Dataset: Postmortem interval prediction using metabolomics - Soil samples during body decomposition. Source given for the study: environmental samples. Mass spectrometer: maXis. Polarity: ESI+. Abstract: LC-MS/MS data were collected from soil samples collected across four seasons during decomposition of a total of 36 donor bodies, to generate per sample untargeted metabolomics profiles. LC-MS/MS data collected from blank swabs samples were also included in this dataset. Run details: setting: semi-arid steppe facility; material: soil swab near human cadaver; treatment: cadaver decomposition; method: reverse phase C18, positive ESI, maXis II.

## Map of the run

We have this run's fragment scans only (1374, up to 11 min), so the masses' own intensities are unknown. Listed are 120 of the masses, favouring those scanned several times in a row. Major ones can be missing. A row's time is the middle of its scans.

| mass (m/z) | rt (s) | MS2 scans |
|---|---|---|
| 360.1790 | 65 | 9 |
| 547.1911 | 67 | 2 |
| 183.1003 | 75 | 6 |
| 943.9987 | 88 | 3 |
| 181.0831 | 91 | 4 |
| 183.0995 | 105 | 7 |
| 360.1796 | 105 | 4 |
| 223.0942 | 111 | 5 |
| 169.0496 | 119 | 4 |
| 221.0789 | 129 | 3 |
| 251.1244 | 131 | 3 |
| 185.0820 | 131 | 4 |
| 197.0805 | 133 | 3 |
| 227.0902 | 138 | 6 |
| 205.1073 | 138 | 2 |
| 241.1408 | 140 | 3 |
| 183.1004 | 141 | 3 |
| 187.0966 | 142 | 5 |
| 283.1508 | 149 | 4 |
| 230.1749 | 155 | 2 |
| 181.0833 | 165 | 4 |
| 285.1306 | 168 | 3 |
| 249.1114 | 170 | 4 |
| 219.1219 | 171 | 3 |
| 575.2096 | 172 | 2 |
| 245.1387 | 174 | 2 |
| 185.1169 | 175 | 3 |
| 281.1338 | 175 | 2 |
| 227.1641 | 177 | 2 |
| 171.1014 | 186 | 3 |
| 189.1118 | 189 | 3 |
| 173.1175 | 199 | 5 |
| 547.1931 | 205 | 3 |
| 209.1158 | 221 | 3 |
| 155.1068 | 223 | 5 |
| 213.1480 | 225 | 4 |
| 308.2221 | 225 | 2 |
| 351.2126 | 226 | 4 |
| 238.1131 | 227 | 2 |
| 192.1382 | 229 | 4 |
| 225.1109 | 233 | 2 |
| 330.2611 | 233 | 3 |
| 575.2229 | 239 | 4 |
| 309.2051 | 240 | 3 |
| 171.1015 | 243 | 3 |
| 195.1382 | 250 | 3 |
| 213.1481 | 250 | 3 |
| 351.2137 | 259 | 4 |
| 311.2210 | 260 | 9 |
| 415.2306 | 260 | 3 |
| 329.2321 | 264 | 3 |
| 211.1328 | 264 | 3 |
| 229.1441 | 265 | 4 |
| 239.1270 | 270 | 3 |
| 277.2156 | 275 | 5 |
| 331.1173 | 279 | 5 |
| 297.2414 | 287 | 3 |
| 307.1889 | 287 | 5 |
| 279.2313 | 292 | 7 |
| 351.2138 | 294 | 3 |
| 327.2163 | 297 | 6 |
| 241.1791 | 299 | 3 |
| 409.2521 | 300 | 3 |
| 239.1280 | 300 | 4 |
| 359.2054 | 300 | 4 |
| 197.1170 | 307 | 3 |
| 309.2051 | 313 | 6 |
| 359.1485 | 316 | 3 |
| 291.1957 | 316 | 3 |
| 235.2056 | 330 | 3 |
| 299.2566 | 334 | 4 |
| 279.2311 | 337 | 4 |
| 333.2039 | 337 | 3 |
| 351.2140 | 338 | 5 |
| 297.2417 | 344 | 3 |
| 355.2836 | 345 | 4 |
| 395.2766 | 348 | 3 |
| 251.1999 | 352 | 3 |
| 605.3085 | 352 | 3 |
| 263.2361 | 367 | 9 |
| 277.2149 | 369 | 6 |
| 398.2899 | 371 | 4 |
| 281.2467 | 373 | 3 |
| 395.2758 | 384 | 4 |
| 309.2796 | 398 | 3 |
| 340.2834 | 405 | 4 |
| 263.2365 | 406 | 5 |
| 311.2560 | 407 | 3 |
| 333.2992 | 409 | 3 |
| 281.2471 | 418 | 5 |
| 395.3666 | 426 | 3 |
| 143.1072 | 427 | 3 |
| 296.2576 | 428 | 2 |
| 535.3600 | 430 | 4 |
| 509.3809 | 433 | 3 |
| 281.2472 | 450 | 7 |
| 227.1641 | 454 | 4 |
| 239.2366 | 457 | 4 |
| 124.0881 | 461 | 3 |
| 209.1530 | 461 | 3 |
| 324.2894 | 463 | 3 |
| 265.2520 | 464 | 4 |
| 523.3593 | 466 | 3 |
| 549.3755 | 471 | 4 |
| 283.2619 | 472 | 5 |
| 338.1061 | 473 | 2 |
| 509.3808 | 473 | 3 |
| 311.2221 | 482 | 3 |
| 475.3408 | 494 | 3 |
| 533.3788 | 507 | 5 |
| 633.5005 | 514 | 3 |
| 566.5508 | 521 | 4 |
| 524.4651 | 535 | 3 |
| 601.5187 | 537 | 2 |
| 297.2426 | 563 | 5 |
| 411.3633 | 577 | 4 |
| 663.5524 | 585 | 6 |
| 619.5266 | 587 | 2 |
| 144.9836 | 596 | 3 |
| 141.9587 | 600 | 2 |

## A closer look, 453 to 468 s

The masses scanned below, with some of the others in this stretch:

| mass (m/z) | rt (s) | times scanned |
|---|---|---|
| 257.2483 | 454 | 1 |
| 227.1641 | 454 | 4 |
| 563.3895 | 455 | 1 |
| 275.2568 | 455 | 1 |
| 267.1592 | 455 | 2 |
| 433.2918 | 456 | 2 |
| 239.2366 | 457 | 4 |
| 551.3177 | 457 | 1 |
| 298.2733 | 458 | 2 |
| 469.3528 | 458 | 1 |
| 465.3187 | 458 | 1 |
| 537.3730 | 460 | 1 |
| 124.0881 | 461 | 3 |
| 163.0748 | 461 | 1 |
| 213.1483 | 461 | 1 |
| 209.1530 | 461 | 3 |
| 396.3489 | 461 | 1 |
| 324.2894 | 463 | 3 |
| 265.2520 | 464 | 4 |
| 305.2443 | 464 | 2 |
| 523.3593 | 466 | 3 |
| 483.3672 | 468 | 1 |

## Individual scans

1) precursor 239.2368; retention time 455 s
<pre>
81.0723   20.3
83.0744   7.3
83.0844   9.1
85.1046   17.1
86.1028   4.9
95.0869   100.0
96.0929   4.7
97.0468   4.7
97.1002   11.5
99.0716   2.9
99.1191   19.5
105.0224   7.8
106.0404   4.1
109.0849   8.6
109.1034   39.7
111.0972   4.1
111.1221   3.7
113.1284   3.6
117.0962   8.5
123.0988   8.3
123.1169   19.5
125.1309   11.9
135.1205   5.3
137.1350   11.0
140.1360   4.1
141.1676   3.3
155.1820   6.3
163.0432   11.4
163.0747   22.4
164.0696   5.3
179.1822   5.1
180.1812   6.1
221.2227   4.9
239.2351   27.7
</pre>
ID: The ion is C16H31O+. A better scan would help confirm this.
Peaks:
- m/z 83.0844 C6H11+
- m/z 95.0869 C7H11+
- m/z 97.1002 C7H13+
- m/z 123.1169 C9H15+
- m/z 125.1309 C9H17+
- m/z 239.2351 precursor

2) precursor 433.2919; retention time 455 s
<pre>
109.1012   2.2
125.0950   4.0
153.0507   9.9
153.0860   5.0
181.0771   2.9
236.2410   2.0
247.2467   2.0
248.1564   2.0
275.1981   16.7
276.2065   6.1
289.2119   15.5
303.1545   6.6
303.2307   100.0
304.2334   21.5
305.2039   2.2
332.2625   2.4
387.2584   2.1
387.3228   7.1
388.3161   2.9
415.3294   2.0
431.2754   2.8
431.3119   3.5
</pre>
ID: Tentative composition C26H41O5+.
Peaks:
- m/z 125.0950 C8H13O+
- m/z 275.1981 C18H27O2+
- m/z 303.2307 C20H31O2+

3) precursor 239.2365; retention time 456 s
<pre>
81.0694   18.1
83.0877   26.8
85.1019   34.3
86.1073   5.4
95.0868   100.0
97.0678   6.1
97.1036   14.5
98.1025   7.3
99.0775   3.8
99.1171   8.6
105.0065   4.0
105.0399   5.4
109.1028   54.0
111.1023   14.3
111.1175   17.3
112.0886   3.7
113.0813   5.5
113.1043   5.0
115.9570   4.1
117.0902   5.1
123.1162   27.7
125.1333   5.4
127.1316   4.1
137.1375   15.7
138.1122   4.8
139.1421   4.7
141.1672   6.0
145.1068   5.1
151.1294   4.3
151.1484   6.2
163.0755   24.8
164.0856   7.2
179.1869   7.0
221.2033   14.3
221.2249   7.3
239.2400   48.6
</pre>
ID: The ion is C16H31O+.
Peaks:
- m/z 81.0694 C6H9+
- m/z 85.1019 C6H13+
- m/z 95.0868 C7H11+
- m/z 99.1171 C7H15+
- m/z 109.1028 C8H13+
- m/z 111.1175 C8H15+
- m/z 123.1162 C9H15+
- m/z 125.1333 C9H17+
- m/z 151.1484 C11H19+
- m/z 221.2249 C16H29+

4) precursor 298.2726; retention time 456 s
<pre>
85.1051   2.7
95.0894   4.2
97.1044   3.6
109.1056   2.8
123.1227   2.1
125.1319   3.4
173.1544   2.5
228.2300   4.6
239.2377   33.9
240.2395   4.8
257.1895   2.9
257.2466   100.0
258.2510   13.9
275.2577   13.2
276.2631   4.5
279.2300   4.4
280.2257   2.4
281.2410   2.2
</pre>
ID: The ion is C18H36NO2+. A better scan would help confirm this.
Peaks:
- m/z 228.2300 C14H30NO+
- m/z 239.2377 C16H31O+
- m/z 257.2466 C16H33O2+

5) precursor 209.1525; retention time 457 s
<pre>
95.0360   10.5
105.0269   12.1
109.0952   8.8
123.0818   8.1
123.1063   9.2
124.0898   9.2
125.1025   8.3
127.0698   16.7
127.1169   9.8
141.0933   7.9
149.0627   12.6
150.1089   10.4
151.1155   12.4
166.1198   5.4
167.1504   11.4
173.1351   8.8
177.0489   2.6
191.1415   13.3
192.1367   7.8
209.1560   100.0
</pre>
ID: Tentative composition C13H21O2+. A better scan would help confirm this.

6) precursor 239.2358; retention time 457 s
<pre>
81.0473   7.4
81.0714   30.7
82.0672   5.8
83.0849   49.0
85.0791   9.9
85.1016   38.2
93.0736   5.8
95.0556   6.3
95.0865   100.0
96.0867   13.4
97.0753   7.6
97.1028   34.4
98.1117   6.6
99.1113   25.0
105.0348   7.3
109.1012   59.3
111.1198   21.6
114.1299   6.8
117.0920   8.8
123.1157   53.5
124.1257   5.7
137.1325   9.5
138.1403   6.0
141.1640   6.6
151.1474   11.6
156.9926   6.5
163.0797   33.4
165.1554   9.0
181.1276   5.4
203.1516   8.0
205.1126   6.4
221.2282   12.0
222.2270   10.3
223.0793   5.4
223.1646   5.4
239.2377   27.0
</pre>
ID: The ion is C16H31O+.
Peaks:
- m/z 81.0714 C6H9+
- m/z 83.0849 C6H11+
- m/z 85.1016 C6H13+
- m/z 95.0865 C7H11+
- m/z 97.1028 C7H13+
- m/z 109.1012 C8H13+
- m/z 123.1157 C9H15+
- m/z 137.1325 C10H17+
- m/z 141.1640 C10H21+
- m/z 151.1474 C11H19+
- m/z 221.2282 C16H29+
- m/z 239.2377 precursor

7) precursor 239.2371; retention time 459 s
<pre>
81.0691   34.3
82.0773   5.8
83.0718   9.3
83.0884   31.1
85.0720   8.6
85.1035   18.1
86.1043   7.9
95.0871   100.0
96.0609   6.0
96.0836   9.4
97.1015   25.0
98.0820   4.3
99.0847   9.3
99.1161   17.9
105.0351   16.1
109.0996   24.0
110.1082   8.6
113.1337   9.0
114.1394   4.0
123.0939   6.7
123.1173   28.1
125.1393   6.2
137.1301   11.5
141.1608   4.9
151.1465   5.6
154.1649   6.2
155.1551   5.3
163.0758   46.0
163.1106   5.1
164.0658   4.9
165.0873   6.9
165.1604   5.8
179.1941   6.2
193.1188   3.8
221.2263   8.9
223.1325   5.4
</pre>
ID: The ion is C16H31O+. Likely class: Fatty Acyls.
Peaks:
- m/z 81.0691 C6H9+
- m/z 95.0871 C7H11+
- m/z 97.1015 C7H13+
- m/z 99.1161 C7H15+
- m/z 109.0996 C8H13+
- m/z 113.1337 C8H17+
- m/z 123.1173 C9H15+
- m/z 151.1465 C11H19+
- m/z 221.2263 C16H29+

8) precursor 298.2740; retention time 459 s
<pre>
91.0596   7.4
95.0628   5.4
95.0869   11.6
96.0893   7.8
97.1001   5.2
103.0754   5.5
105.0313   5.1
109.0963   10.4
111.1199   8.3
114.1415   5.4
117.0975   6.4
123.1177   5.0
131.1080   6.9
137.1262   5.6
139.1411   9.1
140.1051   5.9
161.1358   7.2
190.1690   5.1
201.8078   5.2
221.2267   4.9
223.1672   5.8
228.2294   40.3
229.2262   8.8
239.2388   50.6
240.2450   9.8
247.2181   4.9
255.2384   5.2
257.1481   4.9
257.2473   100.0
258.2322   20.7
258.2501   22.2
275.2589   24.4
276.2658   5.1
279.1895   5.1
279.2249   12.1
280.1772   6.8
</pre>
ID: The ion is C18H36NO2+.
Peaks:
- m/z 95.0869 C7H11+
- m/z 97.1001 C7H13+
- m/z 103.0754 C5H11O2+
- m/z 123.1177 C9H15+
- m/z 131.1080 C7H15O2+
- m/z 140.1051 C8H14NO+
- m/z 221.2267 C16H29+
- m/z 228.2294 C14H30NO+
- m/z 239.2388 C16H31O+
- m/z 257.2473 C16H33O2+

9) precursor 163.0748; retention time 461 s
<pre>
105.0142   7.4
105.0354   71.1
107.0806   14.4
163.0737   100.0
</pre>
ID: The ion is C10H11O2+. A better scan would help confirm this.
Structure candidates, most likely first:
- 21% Allyl benzoate, C=CCOC(=O)c1ccccc1 as [M+H]+
- 14% Benzoylacetone, CC(=O)CC(=O)c1ccccc1 as [M+H]+
- 4% 3-hydroxypropyl benzoate, O=C(OCCCO)c1ccccc1 as [M+H-H2O]+
- 61% other
Peaks:
- m/z 105.0354 C7H5O+
- m/z 163.0737 precursor

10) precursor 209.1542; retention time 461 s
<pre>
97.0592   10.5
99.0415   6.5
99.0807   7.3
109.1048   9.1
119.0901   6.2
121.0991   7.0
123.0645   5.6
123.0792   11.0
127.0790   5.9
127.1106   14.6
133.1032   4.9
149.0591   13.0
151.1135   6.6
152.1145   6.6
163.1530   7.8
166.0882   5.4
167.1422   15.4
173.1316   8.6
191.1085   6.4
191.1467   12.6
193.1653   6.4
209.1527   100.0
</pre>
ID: Tentative composition C13H21O2+.

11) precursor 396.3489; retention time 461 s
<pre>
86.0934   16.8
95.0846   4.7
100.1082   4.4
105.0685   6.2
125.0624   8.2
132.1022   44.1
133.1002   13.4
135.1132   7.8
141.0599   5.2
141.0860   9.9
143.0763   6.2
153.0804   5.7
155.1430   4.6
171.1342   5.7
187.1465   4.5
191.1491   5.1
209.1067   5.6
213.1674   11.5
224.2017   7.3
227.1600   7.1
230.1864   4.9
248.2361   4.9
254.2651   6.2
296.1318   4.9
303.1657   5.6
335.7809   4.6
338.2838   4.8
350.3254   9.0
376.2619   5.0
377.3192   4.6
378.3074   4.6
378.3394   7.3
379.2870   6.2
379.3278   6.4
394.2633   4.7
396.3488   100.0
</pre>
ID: The ion is C24H46NO3+. A better scan would help confirm this.

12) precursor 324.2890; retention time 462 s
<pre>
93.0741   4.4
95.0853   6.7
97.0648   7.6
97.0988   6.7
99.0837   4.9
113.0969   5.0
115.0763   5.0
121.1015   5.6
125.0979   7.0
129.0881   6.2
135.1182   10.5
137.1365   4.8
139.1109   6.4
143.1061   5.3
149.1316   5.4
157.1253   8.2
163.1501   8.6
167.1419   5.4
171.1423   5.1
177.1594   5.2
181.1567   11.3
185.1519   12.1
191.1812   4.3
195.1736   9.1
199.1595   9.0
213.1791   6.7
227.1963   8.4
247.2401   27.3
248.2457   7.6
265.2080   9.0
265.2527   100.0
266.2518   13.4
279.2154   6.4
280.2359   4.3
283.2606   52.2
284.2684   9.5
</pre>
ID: Tentative composition C20H38NO2+.
Peaks:
- m/z 95.0853 C7H11+
- m/z 97.0648 C6H9O+
- m/z 113.0969 C7H13O+
- m/z 115.0763 C6H11O2+
- m/z 121.1015 C9H13+
- m/z 125.0979 C8H13O+
- m/z 135.1182 C10H15+
- m/z 139.1109 C9H15O+
- m/z 143.1061 C8H15O2+
- m/z 149.1316 C11H17+
- m/z 167.1419 C11H19O+
- m/z 181.1567 C12H21O+
- m/z 185.1519 C11H21O2+
- m/z 191.1812 C14H23+
- m/z 195.1736 C13H23O+
- m/z 247.2401 C18H31+
- m/z 265.2527 C18H33O+
- m/z 283.2606 C18H35O2+

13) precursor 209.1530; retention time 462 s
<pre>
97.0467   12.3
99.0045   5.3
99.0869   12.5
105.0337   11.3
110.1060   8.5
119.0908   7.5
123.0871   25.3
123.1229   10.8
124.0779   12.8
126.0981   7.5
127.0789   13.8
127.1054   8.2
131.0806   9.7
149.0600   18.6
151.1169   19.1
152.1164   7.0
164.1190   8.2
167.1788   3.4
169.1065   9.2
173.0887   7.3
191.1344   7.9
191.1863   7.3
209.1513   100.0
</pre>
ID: Tentative composition C13H21O2+. A better scan would help confirm this.

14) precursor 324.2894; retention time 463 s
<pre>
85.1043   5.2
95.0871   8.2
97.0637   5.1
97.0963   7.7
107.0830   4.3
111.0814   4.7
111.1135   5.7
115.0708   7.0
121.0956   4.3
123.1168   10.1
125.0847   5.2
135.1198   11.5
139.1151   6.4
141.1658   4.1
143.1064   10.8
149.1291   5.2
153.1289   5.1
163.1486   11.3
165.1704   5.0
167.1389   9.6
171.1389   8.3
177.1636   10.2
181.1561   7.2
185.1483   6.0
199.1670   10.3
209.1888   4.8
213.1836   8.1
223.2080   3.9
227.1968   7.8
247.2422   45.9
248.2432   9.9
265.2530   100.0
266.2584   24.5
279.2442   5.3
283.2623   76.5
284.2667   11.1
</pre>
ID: Tentative composition C20H38NO2+.
Peaks:
- m/z 95.0871 C7H11+
- m/z 97.0637 C6H9O+
- m/z 111.0814 C7H11O+
- m/z 123.1168 C9H15+
- m/z 143.1064 C8H15O2+
- m/z 153.1289 C10H17O+
- m/z 163.1486 C12H19+
- m/z 171.1389 C10H19O2+
- m/z 177.1636 C13H21+
- m/z 199.1670 C12H23O2+
- m/z 209.1888 C14H25O+
- m/z 213.1836 C13H25O2+
- m/z 247.2422 C18H31+
- m/z 265.2530 C18H33O+
- m/z 283.2623 C18H35O2+

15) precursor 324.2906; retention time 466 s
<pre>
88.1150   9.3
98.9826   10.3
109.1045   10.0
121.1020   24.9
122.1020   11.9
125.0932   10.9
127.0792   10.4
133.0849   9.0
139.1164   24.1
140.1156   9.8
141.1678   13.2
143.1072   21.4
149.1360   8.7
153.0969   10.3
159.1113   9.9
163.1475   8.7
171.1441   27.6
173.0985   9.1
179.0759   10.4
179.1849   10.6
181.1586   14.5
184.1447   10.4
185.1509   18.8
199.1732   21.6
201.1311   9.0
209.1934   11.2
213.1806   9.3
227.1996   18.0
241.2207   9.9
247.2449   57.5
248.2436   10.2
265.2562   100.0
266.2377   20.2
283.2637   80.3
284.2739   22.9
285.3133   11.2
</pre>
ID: Tentative composition C20H38NO2+. A better scan would help confirm this.

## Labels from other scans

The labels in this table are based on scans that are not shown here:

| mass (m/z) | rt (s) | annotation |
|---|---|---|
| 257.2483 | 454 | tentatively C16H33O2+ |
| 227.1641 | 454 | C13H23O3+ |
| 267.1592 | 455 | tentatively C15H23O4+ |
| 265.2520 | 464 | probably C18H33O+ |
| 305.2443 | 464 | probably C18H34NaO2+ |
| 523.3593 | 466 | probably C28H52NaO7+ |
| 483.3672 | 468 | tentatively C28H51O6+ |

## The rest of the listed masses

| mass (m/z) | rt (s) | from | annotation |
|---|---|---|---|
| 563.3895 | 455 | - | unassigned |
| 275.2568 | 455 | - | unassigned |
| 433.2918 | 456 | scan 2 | tentatively C26H41O5+ |
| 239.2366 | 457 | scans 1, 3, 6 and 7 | probably C16H31O+ |
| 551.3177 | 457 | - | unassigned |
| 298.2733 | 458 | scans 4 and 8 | probably C18H36NO2+ |
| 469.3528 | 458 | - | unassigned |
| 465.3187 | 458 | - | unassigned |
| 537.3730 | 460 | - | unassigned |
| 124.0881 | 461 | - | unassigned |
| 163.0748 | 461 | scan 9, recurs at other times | probably C10H11O2+ (perhaps background, or a peak's tail) |
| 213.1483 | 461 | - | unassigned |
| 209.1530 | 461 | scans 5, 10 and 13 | tentatively C13H21O2+ |
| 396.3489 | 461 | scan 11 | probably C24H46NO3+ |
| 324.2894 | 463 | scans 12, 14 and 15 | tentatively C20H38NO2+ |